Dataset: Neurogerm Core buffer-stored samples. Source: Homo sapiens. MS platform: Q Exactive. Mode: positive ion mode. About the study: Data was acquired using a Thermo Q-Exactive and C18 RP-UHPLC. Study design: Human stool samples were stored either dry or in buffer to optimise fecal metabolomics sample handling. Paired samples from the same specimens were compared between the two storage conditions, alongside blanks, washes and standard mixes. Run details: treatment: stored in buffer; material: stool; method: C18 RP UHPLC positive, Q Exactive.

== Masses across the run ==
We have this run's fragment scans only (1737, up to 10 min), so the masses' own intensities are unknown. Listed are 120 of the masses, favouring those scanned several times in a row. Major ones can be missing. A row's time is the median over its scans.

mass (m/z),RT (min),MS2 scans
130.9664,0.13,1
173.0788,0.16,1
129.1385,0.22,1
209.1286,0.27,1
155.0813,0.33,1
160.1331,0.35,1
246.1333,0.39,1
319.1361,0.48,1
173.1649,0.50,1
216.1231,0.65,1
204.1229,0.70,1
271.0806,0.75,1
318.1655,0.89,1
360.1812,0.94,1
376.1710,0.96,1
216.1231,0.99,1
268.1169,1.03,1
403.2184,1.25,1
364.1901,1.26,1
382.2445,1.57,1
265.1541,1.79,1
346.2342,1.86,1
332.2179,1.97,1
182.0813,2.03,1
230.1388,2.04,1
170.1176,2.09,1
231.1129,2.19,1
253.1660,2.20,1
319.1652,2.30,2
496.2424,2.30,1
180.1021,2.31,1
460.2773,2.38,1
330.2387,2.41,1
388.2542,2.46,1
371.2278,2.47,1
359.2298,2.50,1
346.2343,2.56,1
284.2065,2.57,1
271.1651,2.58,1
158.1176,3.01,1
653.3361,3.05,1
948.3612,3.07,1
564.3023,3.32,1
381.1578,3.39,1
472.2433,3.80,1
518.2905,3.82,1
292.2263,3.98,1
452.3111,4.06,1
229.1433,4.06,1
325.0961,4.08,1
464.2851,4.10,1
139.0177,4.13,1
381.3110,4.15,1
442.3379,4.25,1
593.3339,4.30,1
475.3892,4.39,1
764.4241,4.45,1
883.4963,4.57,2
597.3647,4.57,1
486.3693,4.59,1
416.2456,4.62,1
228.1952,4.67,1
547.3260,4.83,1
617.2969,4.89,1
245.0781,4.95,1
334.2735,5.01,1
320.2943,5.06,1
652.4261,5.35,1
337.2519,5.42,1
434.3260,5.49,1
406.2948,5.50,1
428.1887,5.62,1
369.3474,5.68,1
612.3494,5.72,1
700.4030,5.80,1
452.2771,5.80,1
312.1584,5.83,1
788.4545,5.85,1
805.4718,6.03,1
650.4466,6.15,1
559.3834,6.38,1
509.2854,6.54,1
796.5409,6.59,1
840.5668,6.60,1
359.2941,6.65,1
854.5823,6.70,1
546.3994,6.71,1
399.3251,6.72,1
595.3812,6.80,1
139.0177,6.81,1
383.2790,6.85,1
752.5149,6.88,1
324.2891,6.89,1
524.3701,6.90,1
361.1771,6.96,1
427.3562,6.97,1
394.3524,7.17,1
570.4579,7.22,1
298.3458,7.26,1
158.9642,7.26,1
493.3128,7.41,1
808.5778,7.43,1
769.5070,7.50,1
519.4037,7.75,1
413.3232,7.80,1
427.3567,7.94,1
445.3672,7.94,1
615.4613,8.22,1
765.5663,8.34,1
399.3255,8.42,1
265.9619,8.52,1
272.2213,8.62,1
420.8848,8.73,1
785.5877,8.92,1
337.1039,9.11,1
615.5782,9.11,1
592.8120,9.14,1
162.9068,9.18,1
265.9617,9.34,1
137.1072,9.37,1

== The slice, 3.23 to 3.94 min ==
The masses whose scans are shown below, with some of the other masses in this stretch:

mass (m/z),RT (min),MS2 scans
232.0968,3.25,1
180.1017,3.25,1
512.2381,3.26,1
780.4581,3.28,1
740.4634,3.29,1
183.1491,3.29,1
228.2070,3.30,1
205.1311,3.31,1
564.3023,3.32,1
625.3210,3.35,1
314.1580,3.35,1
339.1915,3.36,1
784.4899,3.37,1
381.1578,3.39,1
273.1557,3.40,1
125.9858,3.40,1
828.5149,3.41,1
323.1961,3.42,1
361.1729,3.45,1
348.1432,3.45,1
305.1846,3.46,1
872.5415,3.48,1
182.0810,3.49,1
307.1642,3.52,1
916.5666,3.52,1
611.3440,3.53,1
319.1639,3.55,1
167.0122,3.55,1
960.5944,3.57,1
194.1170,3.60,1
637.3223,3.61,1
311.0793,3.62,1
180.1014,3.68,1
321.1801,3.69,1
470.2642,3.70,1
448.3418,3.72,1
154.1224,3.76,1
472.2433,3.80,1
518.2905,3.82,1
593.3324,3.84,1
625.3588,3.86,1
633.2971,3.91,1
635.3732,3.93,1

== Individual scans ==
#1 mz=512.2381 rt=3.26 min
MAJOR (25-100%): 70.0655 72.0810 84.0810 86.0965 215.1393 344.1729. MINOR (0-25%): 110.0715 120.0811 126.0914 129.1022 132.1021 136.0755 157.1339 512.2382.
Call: Tentative composition C25H35N3NaO7+. Another ion of the same compound would help confirm this. (p = 0.68).
Peak formulas, by exact mass:
  70.0655 = C4H8N+
  72.0810 = C4H10N+
  84.0810 = C5H10N+
  86.0965 = C5H12N+
  110.0715 = C5H8N3+
  120.0811 = C8H10N+
  126.0914 = C7H12NO+
  129.1022 = C6H13N2O+
  132.1021 = C6H14NO2+
  136.0755 = C8H10NO+
  157.1339 = C8H17N2O+
  215.1393 = C10H19N2O3+
  344.1729 = C20H23N3NaO+
  512.2382 = C25H35N3NaO7+ precursor

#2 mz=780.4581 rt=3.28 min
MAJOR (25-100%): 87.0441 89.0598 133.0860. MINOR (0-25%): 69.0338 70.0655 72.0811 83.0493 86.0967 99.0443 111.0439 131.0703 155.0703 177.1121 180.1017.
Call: Low-mass fragments fit 155.0703 C8H11O3+, 133.0860 C6H13O3+, 131.0703 C6H11O3+, 99.0443 C5H7O2+, 89.0598 C4H9O2+, 87.0441 C4H7O2+, 86.0967 C5H12N+, 83.0493 C5H7O+, 72.0811 C4H10N+, 70.0655 C4H8N+, 69.0338 C4H5O+. Possible markers: 133.0860 (polyethylene glycol unit), 89.0598 (polyethylene glycol unit).

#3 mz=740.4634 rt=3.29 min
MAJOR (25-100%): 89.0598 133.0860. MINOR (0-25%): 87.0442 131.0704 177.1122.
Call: [M+NH4]+ of C32H66O17, probably HO-PEG16-OH, OCCOCCOCCOCCOCCOCCOCCOCCOCCOCCOCCOCCOCCOCCOCCOCCO. (p = 0.84). Likely class: Organooxygen compounds.
Peak formulas, by exact mass:
  87.0442 = C4H7O2+
  89.0598 = C4H9O2+ (piece *CCOCCO)
  131.0704 = C6H11O3+
  133.0860 = C6H13O3+ (piece *CCOCCOCCO)
  177.1122 = C8H17O4+ (piece *CCOCCOCCOCCO)
Structure candidates for C32H66O17 [M+NH4]+, most likely first:
  HO-PEG16-OH, OCCOCCOCCOCCOCCOCCOCCOCCOCCOCCOCCOCCOCCOCCOCCOCCO 0.84
  none of these 0.16

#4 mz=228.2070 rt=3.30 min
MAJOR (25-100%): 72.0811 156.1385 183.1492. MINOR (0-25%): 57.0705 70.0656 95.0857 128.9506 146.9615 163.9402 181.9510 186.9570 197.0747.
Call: Tentative composition C12H26N3O+. (p = 0.58).
Peak formulas, by exact mass:
  57.0705 = C4H9+
  70.0656 = C4H8N+
  72.0811 = C4H10N+
  95.0857 = C7H11+
  156.1385 = C9H18NO+ loss of C3H8N2
  183.1492 = C10H19N2O+ loss of C2H7N

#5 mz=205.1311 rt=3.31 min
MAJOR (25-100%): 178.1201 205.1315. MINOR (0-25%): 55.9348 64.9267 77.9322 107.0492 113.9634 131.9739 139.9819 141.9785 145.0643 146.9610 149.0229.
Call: Composition C10H18N2NaO+; not identified further. A better scan would help confirm this. (p = 0.93).
Peak formulas, by exact mass:
  107.0492 = C7H7O+
  178.1201 = C9H17NNaO+ loss of HCN
  205.1315 = C10H18N2NaO+ precursor

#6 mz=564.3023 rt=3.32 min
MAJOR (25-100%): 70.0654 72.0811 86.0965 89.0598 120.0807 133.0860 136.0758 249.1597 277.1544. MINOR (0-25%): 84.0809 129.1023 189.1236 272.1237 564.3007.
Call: Tentative composition C27H42N5O8+. (p = 0.69).
Peak formulas, by exact mass:
  70.0654 = C4H8N+
  72.0811 = C4H10N+
  84.0809 = C5H10N+
  86.0965 = C5H12N+
  120.0807 = C8H10N+
  129.1023 = C6H13N2O+
  136.0758 = C8H10NO+
  189.1236 = C8H17N2O3+
  249.1597 = C14H21N2O2+
  272.1237 = C11H18N3O5+
  277.1544 = C15H21N2O3+
  564.3007 = C27H42N5O8+ precursor

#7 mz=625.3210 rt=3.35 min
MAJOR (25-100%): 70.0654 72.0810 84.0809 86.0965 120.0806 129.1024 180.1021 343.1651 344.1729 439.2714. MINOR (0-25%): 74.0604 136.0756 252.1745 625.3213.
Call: Low-mass fragments fit 136.0756 C8H10NO+, 129.1024 C6H13N2O+, 120.0806 C8H10N+, 86.0965 C5H12N+, 84.0809 C5H10N+, 74.0604 C3H8NO+, 72.0810 C4H10N+, 70.0654 C4H8N+. Possible markers: 136.0756 (tyrosine immonium), 120.0806 (phenylalanine immonium), 86.0965 (leucine or isoleucine immonium).

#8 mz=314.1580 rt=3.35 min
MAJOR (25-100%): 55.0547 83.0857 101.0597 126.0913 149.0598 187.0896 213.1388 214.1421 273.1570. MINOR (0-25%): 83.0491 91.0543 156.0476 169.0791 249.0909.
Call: Tentative composition C15H24NO6+. A better scan would help confirm this. (p = 0.56).
Peak formulas, by exact mass:
  55.0547 = C4H7+
  83.0491 = C5H7O+
  83.0857 = C6H11+
  91.0543 = C7H7+
  101.0597 = C5H9O2+
  126.0913 = C7H12NO+
  149.0598 = C9H9O2+

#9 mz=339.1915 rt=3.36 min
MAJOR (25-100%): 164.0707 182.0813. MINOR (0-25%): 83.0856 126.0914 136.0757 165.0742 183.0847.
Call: Tentative formulas, best first: C17H27N2O5+ 0.71. The first would be C17H26N2O5 as [M+H]+. Assuming C17H27N2O5+: fragment formulas: 182.0813 C9H12NO3+, 164.0707 C9H10NO2+, 136.0757 C8H10NO+, 126.0914 C7H12NO+.

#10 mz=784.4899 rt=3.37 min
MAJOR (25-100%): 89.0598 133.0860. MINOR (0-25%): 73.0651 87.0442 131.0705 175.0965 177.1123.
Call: [M+NH4]+ of C34H70O18, probably HO-PEG17-OH, OCCOCCOCCOCCOCCOCCOCCOCCOCCOCCOCCOCCOCCOCCOCCOCCOCCO. (p = 0.87). Likely class: Organooxygen compounds.
Peak formulas, by exact mass:
  87.0442 = C4H7O2+
  89.0598 = C4H9O2+ (piece *CCOCCO)
  131.0705 = C6H11O3+
  133.0860 = C6H13O3+ (piece *CCOCCOCCO)
  177.1123 = C8H17O4+ (piece *CCOCCOCCOCCO)
Structure candidates for C34H70O18 [M+NH4]+, most likely first:
  HO-PEG17-OH, OCCOCCOCCOCCOCCOCCOCCOCCOCCOCCOCCOCCOCCOCCOCCOCCOCCO 0.87
  none of these 0.13

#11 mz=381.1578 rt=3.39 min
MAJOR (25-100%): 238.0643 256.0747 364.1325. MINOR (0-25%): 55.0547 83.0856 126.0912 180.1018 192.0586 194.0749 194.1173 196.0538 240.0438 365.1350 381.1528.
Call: Tentative formulas, best first: C17H25N4O4S+ 0.56. The first would be C17H24N4O4S as [M+H]+. Assuming C17H25N4O4S+: assigned product ions: 364.1325 C17H22N3O4S+, 256.0747 C10H14N3O3S+, 240.0438 C9H10N3O3S+, 238.0643 C10H12N3O2S+, 196.0538 C8H10N3OS+, 194.1173 C11H16NO2+, 192.0586 C9H10N3S+, 126.0912 C7H12NO+, 83.0856 C6H11+. Mass differences fit NH3 to 364.1325.

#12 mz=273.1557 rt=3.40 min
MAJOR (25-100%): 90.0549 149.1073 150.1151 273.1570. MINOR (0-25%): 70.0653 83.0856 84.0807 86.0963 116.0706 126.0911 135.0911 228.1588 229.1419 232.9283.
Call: Tentative formulas, best first: C11H21N4O4+ 0.34. Low-mass fragments fit 149.1073 C9H13N2+, 116.0706 C5H10NO2+, 90.0549 C3H8NO2+, 84.0807 C5H10N+, 70.0653 C4H8N+.

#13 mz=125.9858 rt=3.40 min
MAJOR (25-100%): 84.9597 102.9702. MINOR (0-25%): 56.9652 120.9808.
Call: Reads as calcium adduct ion (CaC3H4NO2+). (p = 0.65)

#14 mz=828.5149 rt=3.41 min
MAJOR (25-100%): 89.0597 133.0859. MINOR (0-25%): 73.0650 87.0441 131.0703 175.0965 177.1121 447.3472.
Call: [M+NH4]+ of C36H74O19, probably OCCOCCOCCOCCOCCOCCOCCOCCOCCOCCOCCOCCOCCOCCOCCOCCOCCOCCO. (p = 0.70).
Peak formulas, by exact mass:
  87.0441 = C4H7O2+
  89.0597 = C4H9O2+ (piece *CCOCCO)
  131.0703 = C6H11O3+
  133.0859 = C6H13O3+ (piece *CCOCCOCCO)
  177.1121 = C8H17O4+ (piece *CCOCCOCCOCCO)
Structure candidates for C36H74O19 [M+NH4]+, most likely first:
  OCCOCCOCCOCCOCCOCCOCCOCCOCCOCCOCCOCCOCCOCCOCCOCCOCCOCCO 0.70
  none of these 0.30

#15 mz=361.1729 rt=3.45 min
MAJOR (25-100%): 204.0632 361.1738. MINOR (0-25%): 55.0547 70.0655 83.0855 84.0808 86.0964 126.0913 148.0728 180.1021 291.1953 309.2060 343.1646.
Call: Tentative composition C17H26N2NaO5+. Another ion of the same compound would help confirm this. (p = 0.67).
Peak formulas, by exact mass:
  55.0547 = C4H7+
  83.0855 = C6H11+
  84.0808 = C5H10N+
  86.0964 = C5H12N+
  126.0913 = C7H12NO+
  148.0728 = C7H11NNaO+
  180.1021 = C10H14NO2+
  204.0632 = C9H11NNaO3+
  361.1738 = C17H26N2NaO5+ precursor

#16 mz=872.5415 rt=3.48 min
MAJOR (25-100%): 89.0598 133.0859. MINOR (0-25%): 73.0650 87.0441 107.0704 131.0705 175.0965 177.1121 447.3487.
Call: [M+NH4]+ of C38H78O20, probably OCCOCCOCCOCCOCCOCCOCCOCCOCCOCCOCCOCCOCCOCCOCCOCCOCCOCCOCCO. (p = 0.73). Likely class: Organooxygen compounds.
Peak formulas, by exact mass:
  87.0441 = C4H7O2+
  89.0598 = C4H9O2+ (piece *CCOCCO)
  131.0705 = C6H11O3+
  133.0859 = C6H13O3+ (piece *CCOCCOCCO)
  177.1121 = C8H17O4+ (piece *CCOCCOCCOCCO)
Structure candidates for C38H78O20 [M+NH4]+, most likely first:
  OCCOCCOCCOCCOCCOCCOCCOCCOCCOCCOCCOCCOCCOCCOCCOCCOCCOCCOCCO 0.73
  none of these 0.27

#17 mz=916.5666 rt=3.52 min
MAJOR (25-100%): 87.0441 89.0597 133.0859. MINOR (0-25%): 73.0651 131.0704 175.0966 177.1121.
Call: [M+NH4]+ of C40H82O21, probably OCCOCCOCCOCCOCCOCCOCCOCCOCCOCCOCCOCCOCCOCCOCCOCCOCCOCCOCCOCCO. (p = 0.77).
Peak formulas, by exact mass:
  87.0441 = C4H7O2+
  89.0597 = C4H9O2+ (piece *CCOCCO)
  131.0704 = C6H11O3+
  133.0859 = C6H13O3+ (piece *CCOCCOCCO)
  177.1121 = C8H17O4+ (piece *CCOCCOCCOCCO)
Structure candidates for C40H82O21 [M+NH4]+, most likely first:
  OCCOCCOCCOCCOCCOCCOCCOCCOCCOCCOCCOCCOCCOCCOCCOCCOCCOCCOCCOCCO 0.77
  none of these 0.23

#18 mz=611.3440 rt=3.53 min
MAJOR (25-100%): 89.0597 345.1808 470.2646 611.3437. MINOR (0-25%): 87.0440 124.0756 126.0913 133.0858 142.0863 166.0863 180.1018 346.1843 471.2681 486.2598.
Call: Likely formula C33H46N4O7 ([M+H]+, ion C33H47N4O7+). (p = 0.84). Likely class: Tetrapyrroles and derivatives.
Peak formulas, by exact mass:
  87.0440 = C4H7O2+
  124.0756 = C7H10NO+
  126.0913 = C7H12NO+
  142.0863 = C7H12NO2+
  166.0863 = C9H12NO2+
  180.1018 = C10H14NO2+
  345.1808 = C19H25N2O4+
  470.2646 = C26H36N3O5+
  486.2598 = C26H36N3O6+
  611.3437 = C33H47N4O7+ precursor
Structure candidates for C33H46N4O7 [M+H]+, most likely first:
  CCC1C(C=C2NC(Cc3[nH]c(CC4NC(=O)C(C(C)O)=C4C)c(C)c3CCC(=O)O)=C(CCC(=O)O)C2C)NC(=O)C1C 0.09
  CCC1C(CC2=NC(Cc3[nH]c(CC4NC(=O)C(CCO)=C4C)c(C)c3CCC(=O)O)C(CCC(=O)O)=C2C)NC(=O)C1C (in silico) 0.07
  CCC1=C(C)C(Cc2[nH]c(Cc3[nH]c(CC4NC(=O)C(C)C4CCO)c(C)c3CCC(=O)O)c(CCC(=O)O)c2C)NC1=O (in silico) 0.04
  none of these 0.80

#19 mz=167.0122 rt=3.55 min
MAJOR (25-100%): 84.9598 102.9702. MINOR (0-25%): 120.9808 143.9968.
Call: Reads as inorganic or metal-containing ion. (p = 0.80)

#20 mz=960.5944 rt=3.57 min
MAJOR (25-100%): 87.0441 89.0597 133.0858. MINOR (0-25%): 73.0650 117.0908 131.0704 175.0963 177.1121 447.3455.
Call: [M+NH4]+ of C42H86O22, probably OCCOCCOCCOCCOCCOCCOCCOCCOCCOCCOCCOCCOCCOCCOCCOCCOCCOCCOCCOCCOCCO. (p = 0.77).
Peak formulas, by exact mass:
  87.0441 = C4H7O2+
  89.0597 = C4H9O2+ (piece *CCOCCO)
  131.0704 = C6H11O3+
  133.0858 = C6H13O3+ (piece *CCOCCOCCO)
  175.0963 = C8H15O4+
  177.1121 = C8H17O4+ (piece *CCOCCOCCOCCO)
Structure candidates for C42H86O22 [M+NH4]+, most likely first:
  OCCOCCOCCOCCOCCOCCOCCOCCOCCOCCOCCOCCOCCOCCOCCOCCOCCOCCOCCOCCOCCO 0.77
  none of these 0.23

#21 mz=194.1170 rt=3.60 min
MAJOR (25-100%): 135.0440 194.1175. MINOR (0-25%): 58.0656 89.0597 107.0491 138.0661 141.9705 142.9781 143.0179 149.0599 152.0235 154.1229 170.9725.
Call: Likely formula C11H15NO2 ([M+H]+, ion C11H16NO2+). (p = 0.88).
Peak formulas, by exact mass:
  58.0656 = C3H8N+
  135.0440 = C8H7O2+ loss of C3H9N
  194.1175 = C11H16NO2+ precursor
Structure candidates for C11H15NO2 [M+H]+, most likely first:
  Butyl 4-aminobenzoate, CCCCOC(=O)c1ccc(N)cc1 0.08
  CNC(C)Cc1cccc(C(=O)O)c1 (in silico) 0.03
  none of these 0.89

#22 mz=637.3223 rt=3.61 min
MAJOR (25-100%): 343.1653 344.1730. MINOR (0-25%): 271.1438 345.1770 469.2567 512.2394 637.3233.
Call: Likely formula C17H22N2O4 ([2M+H]+, ion C34H45N4O8+). Another ion of the same compound would help confirm this. (p = 0.82).
Peak formulas, by exact mass:
  271.1438 = C16H19N2O2+
  343.1653 = C19H23N2O4+
  344.1730 = C19H24N2O4+•
  512.2394 = C27H34N3O7+
  637.3233 = C34H45N4O8+ precursor

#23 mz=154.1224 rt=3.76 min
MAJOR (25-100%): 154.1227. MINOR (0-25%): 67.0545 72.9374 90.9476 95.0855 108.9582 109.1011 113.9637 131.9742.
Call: Composition C9H16NO+; not identified further.

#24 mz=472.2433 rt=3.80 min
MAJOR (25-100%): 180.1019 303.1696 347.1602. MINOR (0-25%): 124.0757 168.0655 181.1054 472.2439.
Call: Tentative formulas, best first: C25H34N3O6+ 0.43.

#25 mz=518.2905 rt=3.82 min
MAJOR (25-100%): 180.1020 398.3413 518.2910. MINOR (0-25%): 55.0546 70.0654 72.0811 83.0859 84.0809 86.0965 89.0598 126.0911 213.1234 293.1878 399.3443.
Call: Tentative composition C27H45NNaO5S+. (p = 0.59). Likely class: Steroids and steroid derivatives.
Peak formulas, by exact mass:
  55.0546 = C4H7+
  70.0654 = C4H8N+
  72.0811 = C4H10N+
  83.0859 = C6H11+
  84.0809 = C5H10N+
  86.0965 = C5H12N+
  126.0911 = C7H12NO+
  180.1020 = C10H14NO2+
  293.1878 = C19H26NaO+
  398.3413 = C25H45NNaO+
  518.2910 = C27H45NNaO5S+ precursor

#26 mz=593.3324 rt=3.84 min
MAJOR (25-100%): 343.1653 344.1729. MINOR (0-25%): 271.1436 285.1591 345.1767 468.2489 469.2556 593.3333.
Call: Likely formula C33H44N4O6 ([M+H]+, ion C33H45N4O6+). (p = 0.74). Likely class: Tetrapyrroles and derivatives.
Peak formulas, by exact mass:
  285.1591 = C17H21N2O2+
  343.1653 = C19H23N2O4+
  344.1729 = C19H24N2O4+•
  468.2489 = C26H34N3O5+
  593.3333 = C33H45N4O6+ precursor
Structure candidates for C33H44N4O6 [M+H]+, most likely first:
  CCC1=C(C)C(Cc2[nH]c(C=C3N=C(CC4NC(=O)C(C)C4CC)C(C)=C3CCC(=O)O)c(CCC(=O)O)c2C)NC1=O (in silico) 0.16
  none of these 0.84

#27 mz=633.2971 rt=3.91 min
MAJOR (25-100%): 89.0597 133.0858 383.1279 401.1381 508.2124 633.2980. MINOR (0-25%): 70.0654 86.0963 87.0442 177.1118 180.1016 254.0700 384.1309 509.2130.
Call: Low-mass fragments fit 133.0858 C6H13O3+, 89.0597 C4H9O2+, 87.0442 C4H7O2+, 86.0963 C5H12N+, 70.0654 C4H8N+. Possible markers: 133.0858 (polyethylene glycol unit), 89.0597 (polyethylene glycol unit), 86.0963 (leucine or isoleucine immonium).

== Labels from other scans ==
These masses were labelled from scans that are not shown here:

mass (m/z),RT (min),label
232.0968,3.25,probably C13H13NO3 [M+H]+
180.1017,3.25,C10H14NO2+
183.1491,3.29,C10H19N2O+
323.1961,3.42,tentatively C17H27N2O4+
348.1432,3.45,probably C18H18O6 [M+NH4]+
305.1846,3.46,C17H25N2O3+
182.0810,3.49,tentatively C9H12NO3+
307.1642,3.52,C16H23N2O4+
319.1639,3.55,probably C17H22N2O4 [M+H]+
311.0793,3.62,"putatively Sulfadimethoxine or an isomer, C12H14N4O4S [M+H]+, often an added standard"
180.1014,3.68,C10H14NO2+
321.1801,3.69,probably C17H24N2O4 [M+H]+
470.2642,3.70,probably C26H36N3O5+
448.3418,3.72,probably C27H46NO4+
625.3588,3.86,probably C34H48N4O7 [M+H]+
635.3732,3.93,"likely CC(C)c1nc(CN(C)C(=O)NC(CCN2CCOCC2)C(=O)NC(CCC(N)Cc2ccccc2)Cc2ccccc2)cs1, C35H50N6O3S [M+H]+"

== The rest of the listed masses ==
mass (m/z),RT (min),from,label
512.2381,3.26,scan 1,tentatively C25H35N3NaO7+
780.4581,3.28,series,"likely a PEG-type polymer or detergent, in a series 44.026 Da apart in neutral mass"
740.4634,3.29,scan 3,"likely HO-PEG16-OH, C32H66O17 [M+NH4]+, usually a lab contaminant"
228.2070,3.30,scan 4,tentatively C12H26N3O+
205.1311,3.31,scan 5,probably C10H18N2NaO+
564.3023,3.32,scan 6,tentatively C27H42N5O8+
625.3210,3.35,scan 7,not assigned
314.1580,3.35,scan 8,tentatively C15H24NO6+
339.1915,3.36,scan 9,not assigned
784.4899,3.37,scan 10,"likely HO-PEG17-OH, C34H70O18 [M+NH4]+, usually a lab contaminant"
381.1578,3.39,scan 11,not assigned
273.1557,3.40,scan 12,not assigned
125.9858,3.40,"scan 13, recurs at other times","probably a calcium adduct ion (perhaps background, or a peak's tail)"
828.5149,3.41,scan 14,"likely OCCOCCOCCOCCOCCOCCOCCOCCOCCOCCOCCOCCOCCOCCOCCOCCOCCOCCO, C36H74O19 [M+NH4]+, usually a lab contaminant"
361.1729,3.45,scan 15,tentatively C17H26N2NaO5+
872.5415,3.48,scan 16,"likely OCCOCCOCCOCCOCCOCCOCCOCCOCCOCCOCCOCCOCCOCCOCCOCCOCCOCCOCCO, C38H78O20 [M+NH4]+, usually a lab contaminant"
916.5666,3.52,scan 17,"likely OCCOCCOCCOCCOCCOCCOCCOCCOCCOCCOCCOCCOCCOCCOCCOCCOCCOCCOCCOCCO, C40H82O21 [M+NH4]+, usually a lab contaminant"
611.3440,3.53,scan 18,probably C33H46N4O7 [M+H]+
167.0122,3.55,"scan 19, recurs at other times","probably an inorganic or metal-containing ion (perhaps background, or a peak's tail)"
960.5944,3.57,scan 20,"likely OCCOCCOCCOCCOCCOCCOCCOCCOCCOCCOCCOCCOCCOCCOCCOCCOCCOCCOCCOCCOCCO, C42H86O22 [M+NH4]+, usually a lab contaminant"
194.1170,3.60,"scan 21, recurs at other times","probably C11H15NO2 [M+H]+ (perhaps background, or a peak's tail)"
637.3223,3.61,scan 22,probably C17H22N2O4 [2M+H]+
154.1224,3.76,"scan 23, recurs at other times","probably C9H16NO+ (perhaps background, or a peak's tail)"
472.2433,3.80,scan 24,not assigned
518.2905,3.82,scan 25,tentatively C27H45NNaO5S+
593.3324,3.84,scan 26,probably C33H44N4O6 [M+H]+
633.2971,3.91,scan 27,not assigned